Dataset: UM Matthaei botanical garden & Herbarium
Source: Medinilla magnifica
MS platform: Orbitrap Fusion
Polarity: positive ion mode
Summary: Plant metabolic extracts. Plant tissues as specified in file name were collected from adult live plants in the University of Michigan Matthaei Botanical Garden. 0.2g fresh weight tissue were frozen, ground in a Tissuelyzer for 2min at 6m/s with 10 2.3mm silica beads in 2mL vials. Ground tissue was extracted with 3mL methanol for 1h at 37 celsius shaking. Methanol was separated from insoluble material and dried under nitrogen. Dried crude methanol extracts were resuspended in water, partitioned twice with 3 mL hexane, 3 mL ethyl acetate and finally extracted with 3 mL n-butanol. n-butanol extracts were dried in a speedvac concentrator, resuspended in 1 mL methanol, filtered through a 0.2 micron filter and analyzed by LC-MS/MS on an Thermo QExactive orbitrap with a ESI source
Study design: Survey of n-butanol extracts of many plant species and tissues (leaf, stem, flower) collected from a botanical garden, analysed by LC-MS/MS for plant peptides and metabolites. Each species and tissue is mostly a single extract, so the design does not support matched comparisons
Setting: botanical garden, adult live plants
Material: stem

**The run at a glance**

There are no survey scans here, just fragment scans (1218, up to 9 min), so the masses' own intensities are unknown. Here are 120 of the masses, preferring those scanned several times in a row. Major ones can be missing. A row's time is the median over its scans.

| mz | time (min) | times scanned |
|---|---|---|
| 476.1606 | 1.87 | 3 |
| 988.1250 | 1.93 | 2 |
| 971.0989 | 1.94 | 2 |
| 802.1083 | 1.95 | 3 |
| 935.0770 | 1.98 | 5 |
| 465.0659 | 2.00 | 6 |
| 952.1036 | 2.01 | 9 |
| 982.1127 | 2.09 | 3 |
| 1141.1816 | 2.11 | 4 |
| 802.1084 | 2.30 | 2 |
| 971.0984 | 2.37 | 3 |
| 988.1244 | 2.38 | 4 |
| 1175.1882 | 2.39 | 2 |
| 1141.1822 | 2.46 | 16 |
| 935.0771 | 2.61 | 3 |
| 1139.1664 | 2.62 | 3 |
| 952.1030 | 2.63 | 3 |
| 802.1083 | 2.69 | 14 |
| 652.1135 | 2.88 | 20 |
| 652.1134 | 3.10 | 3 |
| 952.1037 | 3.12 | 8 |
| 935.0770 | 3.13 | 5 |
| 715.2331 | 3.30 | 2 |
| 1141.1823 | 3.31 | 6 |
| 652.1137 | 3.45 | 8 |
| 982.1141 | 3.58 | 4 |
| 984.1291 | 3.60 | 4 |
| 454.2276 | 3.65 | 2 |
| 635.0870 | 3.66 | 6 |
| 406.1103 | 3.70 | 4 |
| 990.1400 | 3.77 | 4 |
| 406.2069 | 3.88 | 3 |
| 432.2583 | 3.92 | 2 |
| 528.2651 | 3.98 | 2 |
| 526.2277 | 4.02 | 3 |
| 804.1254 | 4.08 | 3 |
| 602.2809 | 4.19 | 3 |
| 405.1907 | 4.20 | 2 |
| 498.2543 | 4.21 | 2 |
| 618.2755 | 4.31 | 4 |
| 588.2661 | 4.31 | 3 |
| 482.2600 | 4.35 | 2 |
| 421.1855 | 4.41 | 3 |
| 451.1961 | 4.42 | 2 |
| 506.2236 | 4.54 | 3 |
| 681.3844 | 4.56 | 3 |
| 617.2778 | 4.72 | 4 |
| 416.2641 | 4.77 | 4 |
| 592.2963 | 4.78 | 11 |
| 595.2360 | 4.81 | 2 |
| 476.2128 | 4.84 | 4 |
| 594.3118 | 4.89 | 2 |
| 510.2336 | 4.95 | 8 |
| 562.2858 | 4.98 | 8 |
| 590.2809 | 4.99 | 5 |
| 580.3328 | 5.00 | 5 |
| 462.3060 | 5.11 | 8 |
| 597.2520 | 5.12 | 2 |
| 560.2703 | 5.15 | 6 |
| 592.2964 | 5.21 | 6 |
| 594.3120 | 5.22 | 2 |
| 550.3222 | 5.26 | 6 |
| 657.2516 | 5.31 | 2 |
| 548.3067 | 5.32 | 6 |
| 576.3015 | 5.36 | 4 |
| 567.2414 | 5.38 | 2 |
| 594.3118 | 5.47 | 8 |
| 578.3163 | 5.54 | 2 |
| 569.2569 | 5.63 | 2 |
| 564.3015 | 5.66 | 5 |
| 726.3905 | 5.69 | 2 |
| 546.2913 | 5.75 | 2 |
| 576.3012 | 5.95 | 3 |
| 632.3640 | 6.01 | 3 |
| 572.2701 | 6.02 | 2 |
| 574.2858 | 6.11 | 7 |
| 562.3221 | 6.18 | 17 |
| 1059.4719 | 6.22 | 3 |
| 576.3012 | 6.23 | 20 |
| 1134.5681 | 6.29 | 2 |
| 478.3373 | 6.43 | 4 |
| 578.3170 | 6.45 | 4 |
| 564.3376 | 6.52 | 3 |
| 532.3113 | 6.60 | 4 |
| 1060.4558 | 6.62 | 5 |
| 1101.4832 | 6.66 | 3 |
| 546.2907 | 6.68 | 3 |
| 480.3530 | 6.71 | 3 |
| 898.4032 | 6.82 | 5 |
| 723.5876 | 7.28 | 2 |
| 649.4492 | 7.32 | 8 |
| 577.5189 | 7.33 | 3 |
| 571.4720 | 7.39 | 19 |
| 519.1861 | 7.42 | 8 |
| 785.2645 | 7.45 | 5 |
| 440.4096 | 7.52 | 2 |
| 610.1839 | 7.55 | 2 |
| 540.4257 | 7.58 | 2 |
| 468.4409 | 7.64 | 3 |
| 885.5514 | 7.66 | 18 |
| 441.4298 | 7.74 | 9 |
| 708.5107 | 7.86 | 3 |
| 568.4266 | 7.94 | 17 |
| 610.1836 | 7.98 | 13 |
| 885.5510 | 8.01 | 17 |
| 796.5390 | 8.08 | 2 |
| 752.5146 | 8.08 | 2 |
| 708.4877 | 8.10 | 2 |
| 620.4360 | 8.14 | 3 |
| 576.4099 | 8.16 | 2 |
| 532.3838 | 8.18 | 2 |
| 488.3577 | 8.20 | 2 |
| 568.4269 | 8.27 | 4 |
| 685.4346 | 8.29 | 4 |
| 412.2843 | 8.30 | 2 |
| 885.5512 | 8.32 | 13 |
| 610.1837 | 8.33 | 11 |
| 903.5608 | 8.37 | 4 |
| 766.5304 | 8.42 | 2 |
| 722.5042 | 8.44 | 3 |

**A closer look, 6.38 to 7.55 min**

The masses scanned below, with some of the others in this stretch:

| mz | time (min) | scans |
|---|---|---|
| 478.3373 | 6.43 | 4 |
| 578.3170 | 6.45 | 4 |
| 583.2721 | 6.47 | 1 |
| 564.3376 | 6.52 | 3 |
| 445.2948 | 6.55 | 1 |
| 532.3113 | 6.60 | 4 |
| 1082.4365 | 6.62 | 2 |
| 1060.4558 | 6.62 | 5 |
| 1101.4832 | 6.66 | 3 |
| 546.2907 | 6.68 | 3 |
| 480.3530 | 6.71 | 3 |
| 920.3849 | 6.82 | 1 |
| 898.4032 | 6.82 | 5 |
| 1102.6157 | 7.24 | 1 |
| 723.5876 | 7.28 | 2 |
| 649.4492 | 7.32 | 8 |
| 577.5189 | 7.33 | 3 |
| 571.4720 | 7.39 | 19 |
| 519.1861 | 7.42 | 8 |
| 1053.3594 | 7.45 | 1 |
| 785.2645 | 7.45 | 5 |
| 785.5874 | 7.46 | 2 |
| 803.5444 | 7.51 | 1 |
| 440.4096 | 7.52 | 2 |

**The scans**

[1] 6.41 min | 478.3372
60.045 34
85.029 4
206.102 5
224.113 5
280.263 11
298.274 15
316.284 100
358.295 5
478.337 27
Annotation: Ion formula C24H48NO8+; adduct and structure open. (p = 0.96). Likely class: Sphingolipids.
Annotated peaks:
60.045 C2H6NO+
85.029 C4H5O2+
206.102 C8H16NO5+
224.113 C8H18NO6+
280.263 C18H34NO+ loss of C6H14O7
298.274 C18H36NO2+ loss of C6H12O6
316.284 C18H38NO3+ loss of C6H10O5
358.295 C20H40NO4+ loss of C4H8O4
478.337 C24H48NO8+ (precursor)

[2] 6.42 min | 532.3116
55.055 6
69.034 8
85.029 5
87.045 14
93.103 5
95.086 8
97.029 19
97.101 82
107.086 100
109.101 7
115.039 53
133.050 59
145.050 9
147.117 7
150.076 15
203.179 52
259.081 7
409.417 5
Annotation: C26H46NO10+; most likely C26H42O10 as [M+NH4]+. No structure assigned. (p = 0.99). Likely class: Prenol lipids.
Structure candidates for C26H42O10 [M+NH4]+, most likely first:
CC1=CC=CC2(C)CCC(C(C)(C)OC3OC(COC4OCC(O)(CO)C4O)C(O)C(O)C3O)CC12 (in silico) 11%
other 89%
Annotated peaks:
55.055 C4H7+
69.034 C4H5O+
85.029 C4H5O2+
87.045 C4H7O2+
95.086 C7H11+
97.029 C5H5O2+
97.101 C7H13+
107.086 C8H11+
109.101 C8H13+
115.039 C5H7O3+
133.050 C5H9O4+
145.050 C6H9O4+
147.117 C11H15+
150.076 C5H12NO4+
203.179 C15H23+
259.081 C11H15O7+

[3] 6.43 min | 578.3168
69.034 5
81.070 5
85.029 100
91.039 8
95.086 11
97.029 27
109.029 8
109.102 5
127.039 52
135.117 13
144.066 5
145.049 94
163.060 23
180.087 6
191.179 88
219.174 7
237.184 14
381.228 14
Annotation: C27H48NO12+; most likely C27H44O12 as [M+NH4]+. No structure assigned. (p = 1.00).
Annotated peaks:
69.034 C4H5O+
81.070 C6H9+
85.029 C4H5O2+
91.039 C3H7O3+
95.086 C7H11+
97.029 C5H5O2+
109.029 C6H5O2+
109.102 C8H13+
127.039 C6H7O3+
135.117 C10H15+
145.049 C6H9O4+
163.060 C6H11O5+
180.087 C6H14NO5+
191.179 C14H23+
219.174 C15H23O+
237.184 C15H25O2+
381.228 C21H33O6+ loss of C6H15NO6

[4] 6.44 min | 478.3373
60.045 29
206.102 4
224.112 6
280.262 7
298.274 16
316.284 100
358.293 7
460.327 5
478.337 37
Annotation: Ion formula C24H48NO8+; adduct and structure open. (p = 0.96). Likely class: Sphingolipids.
Annotated peaks:
60.045 C2H6NO+
206.102 C8H16NO5+
224.112 C8H18NO6+
298.274 C18H36NO2+ loss of C6H12O6
316.284 C18H38NO3+ loss of C6H10O5
460.327 C24H46NO7+ loss of H2O
478.337 C24H48NO8+ (precursor)

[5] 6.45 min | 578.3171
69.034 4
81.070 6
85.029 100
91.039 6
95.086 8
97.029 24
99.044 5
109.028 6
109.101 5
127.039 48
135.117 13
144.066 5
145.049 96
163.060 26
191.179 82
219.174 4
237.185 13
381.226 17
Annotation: C27H48NO12+; most likely C27H44O12 as [M+NH4]+. No structure assigned. (p = 1.00).
Annotated peaks:
69.034 C4H5O+
81.070 C6H9+
85.029 C4H5O2+
91.039 C3H7O3+
95.086 C7H11+
97.029 C5H5O2+
99.044 C5H7O2+
109.028 C6H5O2+
109.101 C8H13+
127.039 C6H7O3+
135.117 C10H15+
145.049 C6H9O4+
163.060 C6H11O5+
191.179 C14H23+
219.174 C15H23O+
237.185 C15H25O2+
381.226 C21H33O6+ loss of C6H15NO6

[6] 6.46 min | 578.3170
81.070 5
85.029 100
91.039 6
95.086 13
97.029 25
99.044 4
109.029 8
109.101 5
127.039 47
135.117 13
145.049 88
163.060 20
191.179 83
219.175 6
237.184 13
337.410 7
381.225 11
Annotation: C27H48NO12+; most likely C27H44O12 as [M+NH4]+. No structure assigned. (p = 1.00).
Annotated peaks:
81.070 C6H9+
85.029 C4H5O2+
91.039 C3H7O3+
95.086 C7H11+
97.029 C5H5O2+
99.044 C5H7O2+
109.029 C6H5O2+
109.101 C8H13+
127.039 C6H7O3+
135.117 C10H15+
145.049 C6H9O4+
163.060 C6H11O5+
191.179 C14H23+
219.175 C15H23O+
237.184 C15H25O2+

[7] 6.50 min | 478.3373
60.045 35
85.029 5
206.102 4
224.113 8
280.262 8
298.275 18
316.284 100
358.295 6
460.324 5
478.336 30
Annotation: A weak lead: HexCer 18:0;O2, C24H47NO8, [M+H]+. (p = 0.62).
Annotated peaks:
60.045 C2H6NO+
85.029 C4H5O2+
206.102 C8H16NO5+
224.113 C8H18NO6+
280.262 C18H34NO+ loss of C6H14O7
298.275 C18H36NO2+ loss of C6H12O6
316.284 C18H38NO3+ loss of C6H10O5
358.295 C20H40NO4+ loss of C4H8O4
478.336 C24H48NO8+ (precursor)

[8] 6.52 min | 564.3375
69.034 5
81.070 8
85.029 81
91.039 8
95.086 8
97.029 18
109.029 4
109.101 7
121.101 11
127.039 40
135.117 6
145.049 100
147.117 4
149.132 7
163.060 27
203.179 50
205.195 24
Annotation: C27H50NO11+; most likely C27H46O11 as [M+NH4]+. No structure assigned. (p = 0.96).
Structure candidates for C27H46O11 [M+NH4]+, most likely first:
CC(C)=CCCC(C)=CCCC(C)=CCOC1OC(CO)C(OC2OC(CO)C(O)C(O)C2O)C(O)C1O 15%
CC(C)=CCCC(C)=CCCC(C)=CCOC1OC(COC2OC(CO)C(O)C(O)C2O)C(O)C(O)C1O (in silico) 4%
other 81%
Annotated peaks:
69.034 C4H5O+
81.070 C6H9+
85.029 C4H5O2+
91.039 C3H7O3+
95.086 C7H11+
97.029 C5H5O2+
109.029 C6H5O2+
109.101 C8H13+
121.101 C9H13+
127.039 C6H7O3+
135.117 C10H15+
145.049 C6H9O4+
147.117 C11H15+
149.132 C11H17+
163.060 C6H11O5+
203.179 C15H23+
205.195 C15H25+

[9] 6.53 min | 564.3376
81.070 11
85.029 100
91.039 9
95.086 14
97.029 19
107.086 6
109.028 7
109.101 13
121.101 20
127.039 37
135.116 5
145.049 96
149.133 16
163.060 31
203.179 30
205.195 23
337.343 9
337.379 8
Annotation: C27H50NO11+; most likely C27H46O11 as [M+NH4]+. No structure assigned. (p = 0.97).
Structure candidates for C27H46O11 [M+NH4]+, most likely first:
CC(C)=CCCC(C)=CCCC(C)=CCOC1OC(CO)C(OC2OC(CO)C(O)C(O)C2O)C(O)C1O 16%
CC(C)=CCCC(C)=CCCC(C)=CCOC1OC(COC2OC(CO)C(O)C(O)C2O)C(O)C(O)C1O (in silico) 4%
other 80%
Annotated peaks:
81.070 C6H9+
85.029 C4H5O2+
91.039 C3H7O3+
95.086 C7H11+
97.029 C5H5O2+
107.086 C8H11+
109.028 C6H5O2+
109.101 C8H13+
121.101 C9H13+
127.039 C6H7O3+
135.116 C10H15+
145.049 C6H9O4+
149.133 C11H17+
163.060 C6H11O5+
203.179 C15H23+
205.195 C15H25+

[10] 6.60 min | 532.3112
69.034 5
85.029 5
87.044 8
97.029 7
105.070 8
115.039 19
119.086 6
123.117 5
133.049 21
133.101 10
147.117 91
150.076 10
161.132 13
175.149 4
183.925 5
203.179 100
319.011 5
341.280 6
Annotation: C26H46NO10+; most likely C26H42O10 as [M+NH4]+. No structure assigned. (p = 0.93). Likely class: Prenol lipids.
Annotated peaks:
69.034 C4H5O+
85.029 C4H5O2+
87.044 C4H7O2+
97.029 C5H5O2+
105.070 C8H9+
115.039 C5H7O3+
119.086 C9H11+
123.117 C9H15+
133.049 C5H9O4+
133.101 C10H13+
147.117 C11H15+
150.076 C5H12NO4+
161.132 C12H17+
203.179 C15H23+

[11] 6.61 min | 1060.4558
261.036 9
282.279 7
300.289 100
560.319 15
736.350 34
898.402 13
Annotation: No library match. Formula: undetermined. Precursor loses C6H10O5 to 898.402, C12H20O10 to 736.350.

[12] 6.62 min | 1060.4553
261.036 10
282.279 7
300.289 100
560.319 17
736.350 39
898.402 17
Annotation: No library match. Formula: undetermined. Precursor loses C6H10O5 to 898.402, C12H20O10 to 736.350.

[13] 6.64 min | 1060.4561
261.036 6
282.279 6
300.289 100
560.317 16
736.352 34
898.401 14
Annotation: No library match. Formula: undetermined. Precursor loses C6H10O5 to 898.401, C12H20O10 to 736.352.

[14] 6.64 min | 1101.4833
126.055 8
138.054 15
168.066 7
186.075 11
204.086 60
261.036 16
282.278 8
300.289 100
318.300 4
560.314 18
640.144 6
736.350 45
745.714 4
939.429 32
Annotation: Ion formula probably C51H82KO23+. This ion alone may not settle the call. Much of the strong signal is not assigned to this ion.

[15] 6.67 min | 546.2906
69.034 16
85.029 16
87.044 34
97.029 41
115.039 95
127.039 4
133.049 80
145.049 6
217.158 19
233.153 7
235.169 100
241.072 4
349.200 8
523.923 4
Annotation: C26H44NO11+; most likely C26H40O11 as [M+NH4]+. No structure assigned. (p = 0.99). Likely class: Prenol lipids.
Annotated peaks:
69.034 C4H5O+
85.029 C4H5O2+
87.044 C4H7O2+
97.029 C5H5O2+
115.039 C5H7O3+
127.039 C6H7O3+
133.049 C5H9O4+
145.049 C6H9O4+
217.158 C15H21O+
233.153 C15H21O2+
235.169 C15H23O2+
241.072 C11H13O6+
349.200 C20H29O5+ loss of C6H15NO6

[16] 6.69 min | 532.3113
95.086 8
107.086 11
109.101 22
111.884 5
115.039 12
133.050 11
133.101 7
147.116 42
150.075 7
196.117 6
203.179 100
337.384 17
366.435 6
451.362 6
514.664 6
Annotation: C26H46NO10+; most likely C26H42O10 as [M+NH4]+. No structure assigned. (p = 0.93).
Annotated peaks:
95.086 C7H11+
107.086 C8H11+
109.101 C8H13+
115.039 C5H7O3+
133.050 C5H9O4+
133.101 C10H13+
147.116 C11H15+
150.075 C5H12NO4+
203.179 C15H23+

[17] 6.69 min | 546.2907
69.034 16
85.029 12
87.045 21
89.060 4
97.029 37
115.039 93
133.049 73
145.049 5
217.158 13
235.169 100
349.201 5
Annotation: C26H44NO11+; most likely C26H40O11 as [M+NH4]+. No structure assigned. (p = 0.99). Likely class: Prenol lipids.
Annotated peaks:
69.034 C4H5O+
85.029 C4H5O2+
87.045 C4H7O2+
89.060 C4H9O2+
97.029 C5H5O2+
115.039 C5H7O3+
133.049 C5H9O4+
217.158 C15H21O+
235.169 C15H23O2+
349.201 C20H29O5+ loss of C6H15NO6

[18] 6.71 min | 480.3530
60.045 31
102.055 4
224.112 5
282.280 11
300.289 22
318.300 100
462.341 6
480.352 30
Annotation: Ion formula C24H50NO8+; adduct and structure open. (p = 1.00).
Annotated peaks:
60.045 C2H6NO+
102.055 C4H8NO2+
224.112 C8H18NO6+
282.280 C18H36NO+ loss of C6H14O7
300.289 C18H38NO2+ loss of C6H12O6
318.300 C18H40NO3+ loss of C6H10O5
462.341 C24H48NO7+ loss of H2O
480.352 C24H50NO8+ (precursor)

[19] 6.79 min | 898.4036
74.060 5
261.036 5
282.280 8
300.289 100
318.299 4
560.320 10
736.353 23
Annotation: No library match. Formula: undetermined. Precursor loses C6H10O5 to 736.353. Fragments with one fitting formula: 74.060 C3H8NO+.

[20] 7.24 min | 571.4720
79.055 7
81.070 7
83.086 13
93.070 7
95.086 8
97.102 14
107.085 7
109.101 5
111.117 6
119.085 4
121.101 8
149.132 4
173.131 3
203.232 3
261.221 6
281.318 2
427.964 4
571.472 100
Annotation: Ion formula probably C37H63O4+.
Annotated peaks:
79.055 C6H7+
81.070 C6H9+
83.086 C6H11+
93.070 C7H9+
95.086 C7H11+
97.102 C7H13+
107.085 C8H11+
109.101 C8H13+
111.117 C8H15+
119.085 C9H11+
121.101 C9H13+
149.132 C11H17+
261.221 C18H29O+
571.472 C37H63O4+ (precursor)

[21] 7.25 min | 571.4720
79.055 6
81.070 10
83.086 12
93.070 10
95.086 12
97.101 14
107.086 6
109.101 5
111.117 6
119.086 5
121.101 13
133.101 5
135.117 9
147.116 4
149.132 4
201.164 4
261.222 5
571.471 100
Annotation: Ion formula probably C37H63O4+.
Annotated peaks:
79.055 C6H7+
81.070 C6H9+
83.086 C6H11+
93.070 C7H9+
95.086 C7H11+
97.101 C7H13+
107.086 C8H11+
109.101 C8H13+
111.117 C8H15+
119.086 C9H11+
121.101 C9H13+
133.101 C10H13+
135.117 C10H15+
147.116 C11H15+
149.132 C11H17+
201.164 C15H21+
261.222 C18H29O+
571.471 C37H63O4+ (precursor)

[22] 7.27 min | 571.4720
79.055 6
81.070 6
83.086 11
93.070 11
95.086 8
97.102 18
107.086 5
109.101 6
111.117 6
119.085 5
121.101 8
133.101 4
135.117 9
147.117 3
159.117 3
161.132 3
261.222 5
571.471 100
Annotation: Ion formula probably C37H63O4+.
Annotated peaks:
79.055 C6H7+
81.070 C6H9+
83.086 C6H11+
93.070 C7H9+
95.086 C7H11+
97.102 C7H13+
107.086 C8H11+
109.101 C8H13+
111.117 C8H15+
119.085 C9H11+
121.101 C9H13+
133.101 C10H13+
135.117 C10H15+
147.117 C11H15+
159.117 C12H15+
161.132 C12H17+
261.222 C18H29O+
571.471 C37H63O4+ (precursor)

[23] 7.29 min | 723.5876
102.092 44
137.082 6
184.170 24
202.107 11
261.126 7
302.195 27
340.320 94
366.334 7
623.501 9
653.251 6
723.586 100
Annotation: Ion formula probably C42H79N2O7+. (p = 0.62).
Annotated peaks:
102.092 C5H12NO+
137.082 C5H13O4+
184.170 C11H22NO+
202.107 C9H16NO4+
302.195 C15H28NO5+
340.320 C21H42NO2+
623.501 C36H67N2O6+ loss of C6H12O
723.586 C42H79N2O7+ (precursor)

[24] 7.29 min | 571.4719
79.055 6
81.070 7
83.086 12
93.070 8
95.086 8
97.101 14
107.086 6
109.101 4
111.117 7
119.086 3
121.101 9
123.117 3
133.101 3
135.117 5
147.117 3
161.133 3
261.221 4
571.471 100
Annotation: Ion formula probably C37H63O4+.
Annotated peaks:
79.055 C6H7+
81.070 C6H9+
83.086 C6H11+
93.070 C7H9+
95.086 C7H11+
97.101 C7H13+
107.086 C8H11+
109.101 C8H13+
111.117 C8H15+
119.086 C9H11+
121.101 C9H13+
123.117 C9H15+
133.101 C10H13+
135.117 C10H15+
147.117 C11H15+
161.133 C12H17+
261.221 C18H29O+
571.471 C37H63O4+ (precursor)

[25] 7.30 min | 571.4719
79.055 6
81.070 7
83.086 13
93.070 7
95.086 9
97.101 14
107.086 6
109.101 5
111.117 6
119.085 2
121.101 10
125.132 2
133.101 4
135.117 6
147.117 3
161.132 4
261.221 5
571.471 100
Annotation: Ion formula probably C37H63O4+.
Annotated peaks:
79.055 C6H7+
81.070 C6H9+
83.086 C6H11+
93.070 C7H9+
95.086 C7H11+
97.101 C7H13+
107.086 C8H11+
109.101 C8H13+
111.117 C8H15+
119.085 C9H11+
121.101 C9H13+
125.132 C9H17+
133.101 C10H13+
135.117 C10H15+
147.117 C11H15+
161.132 C12H17+
261.221 C18H29O+
571.471 C37H63O4+ (precursor)

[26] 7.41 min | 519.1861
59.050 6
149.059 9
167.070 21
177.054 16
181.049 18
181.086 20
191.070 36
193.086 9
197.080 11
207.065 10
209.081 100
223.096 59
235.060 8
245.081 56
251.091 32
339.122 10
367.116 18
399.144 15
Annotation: Ion formula C26H31O11+; adduct and structure open. (p = 0.99).
Annotated peaks:
59.050 C3H7O+
149.059 C9H9O2+
167.070 C9H11O3+
177.054 C10H9O3+
181.049 C9H9O4+
181.086 C10H13O3+
191.070 C11H11O3+
193.086 C11H13O3+
197.080 C10H13O4+
207.065 C11H11O4+
209.081 C11H13O4+
223.096 C12H15O4+
235.060 C12H11O5+
245.081 C14H13O4+
251.091 C13H15O5+
339.122 C20H19O5+ loss of C6H12O6
367.116 C21H19O6+ loss of C5H12O5
399.144 C22H23O7+ loss of C4H8O4

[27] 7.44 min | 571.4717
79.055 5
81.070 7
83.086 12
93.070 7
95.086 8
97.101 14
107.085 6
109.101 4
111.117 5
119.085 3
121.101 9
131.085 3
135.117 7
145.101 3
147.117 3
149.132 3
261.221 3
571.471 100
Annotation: Ion formula probably C37H63O4+.
Annotated peaks:
79.055 C6H7+
81.070 C6H9+
83.086 C6H11+
93.070 C7H9+
95.086 C7H11+
97.101 C7H13+
107.085 C8H11+
109.101 C8H13+
111.117 C8H15+
119.085 C9H11+
121.101 C9H13+
131.085 C10H11+
135.117 C10H15+
145.101 C11H13+
147.117 C11H15+
149.132 C11H17+
261.221 C18H29O+
571.471 C37H63O4+ (precursor)

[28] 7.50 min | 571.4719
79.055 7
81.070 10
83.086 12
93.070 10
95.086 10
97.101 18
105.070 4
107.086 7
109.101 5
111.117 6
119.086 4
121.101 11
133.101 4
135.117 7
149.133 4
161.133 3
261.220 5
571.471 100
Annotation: Ion formula probably C37H63O4+.
Annotated peaks:
79.055 C6H7+
81.070 C6H9+
83.086 C6H11+
93.070 C7H9+
95.086 C7H11+
97.101 C7H13+
105.070 C8H9+
107.086 C8H11+
109.101 C8H13+
111.117 C8H15+
119.086 C9H11+
121.101 C9H13+
133.101 C10H13+
135.117 C10H15+
149.133 C11H17+
161.133 C12H17+
571.471 C37H63O4+ (precursor)

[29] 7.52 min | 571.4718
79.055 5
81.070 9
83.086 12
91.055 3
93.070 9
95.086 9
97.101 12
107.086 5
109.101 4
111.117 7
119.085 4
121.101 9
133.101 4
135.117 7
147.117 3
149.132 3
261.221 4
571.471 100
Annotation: Ion formula probably C37H63O4+.
Annotated peaks:
79.055 C6H7+
81.070 C6H9+
83.086 C6H11+
91.055 C7H7+
93.070 C7H9+
95.086 C7H11+
97.101 C7H13+
107.086 C8H11+
109.101 C8H13+
111.117 C8H15+
119.085 C9H11+
121.101 C9H13+
133.101 C10H13+
135.117 C10H15+
147.117 C11H15+
149.132 C11H17+
261.221 C18H29O+
571.471 C37H63O4+ (precursor)

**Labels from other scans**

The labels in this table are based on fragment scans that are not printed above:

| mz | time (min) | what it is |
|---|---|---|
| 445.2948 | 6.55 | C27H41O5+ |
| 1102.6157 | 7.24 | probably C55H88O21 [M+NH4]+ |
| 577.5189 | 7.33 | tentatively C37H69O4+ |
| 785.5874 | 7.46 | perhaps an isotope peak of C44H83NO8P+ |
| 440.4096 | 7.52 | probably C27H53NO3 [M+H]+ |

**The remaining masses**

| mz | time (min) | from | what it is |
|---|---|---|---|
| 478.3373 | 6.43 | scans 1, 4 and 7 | tentatively HexCer 18:0;O2, C24H47NO8 [M+H]+ |
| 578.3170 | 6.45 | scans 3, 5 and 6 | probably C27H44O12 [M+NH4]+ |
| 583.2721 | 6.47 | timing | probably [M+Na]+ of the molecule that gives 578.3170 (C27H44O12) |
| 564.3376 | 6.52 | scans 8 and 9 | probably C27H46O11 [M+NH4]+ |
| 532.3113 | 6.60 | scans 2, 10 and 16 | probably C26H42O10 [M+NH4]+ |
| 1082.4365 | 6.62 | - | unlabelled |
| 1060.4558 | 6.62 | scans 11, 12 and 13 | unlabelled |
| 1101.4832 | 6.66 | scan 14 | tentatively C51H82KO23+ (the spectrum may be mixed) |
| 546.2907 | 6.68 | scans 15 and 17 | probably C26H40O11 [M+NH4]+ |
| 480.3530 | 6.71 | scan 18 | C24H50NO8+ |
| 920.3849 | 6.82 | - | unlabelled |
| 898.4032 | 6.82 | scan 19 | unlabelled |
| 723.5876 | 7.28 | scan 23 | tentatively C42H79N2O7+ |
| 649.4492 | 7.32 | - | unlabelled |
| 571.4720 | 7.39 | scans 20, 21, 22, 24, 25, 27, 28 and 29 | tentatively C37H63O4+ |
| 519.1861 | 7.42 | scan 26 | C26H31O11+ |
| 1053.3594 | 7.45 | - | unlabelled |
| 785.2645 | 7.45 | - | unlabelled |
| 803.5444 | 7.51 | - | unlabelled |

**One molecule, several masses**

- At 6.45 min, 2 masses probably come from one molecule, C27H44O12: 578.3170 [M+NH4]+ and 583.2721 [M+Na]+.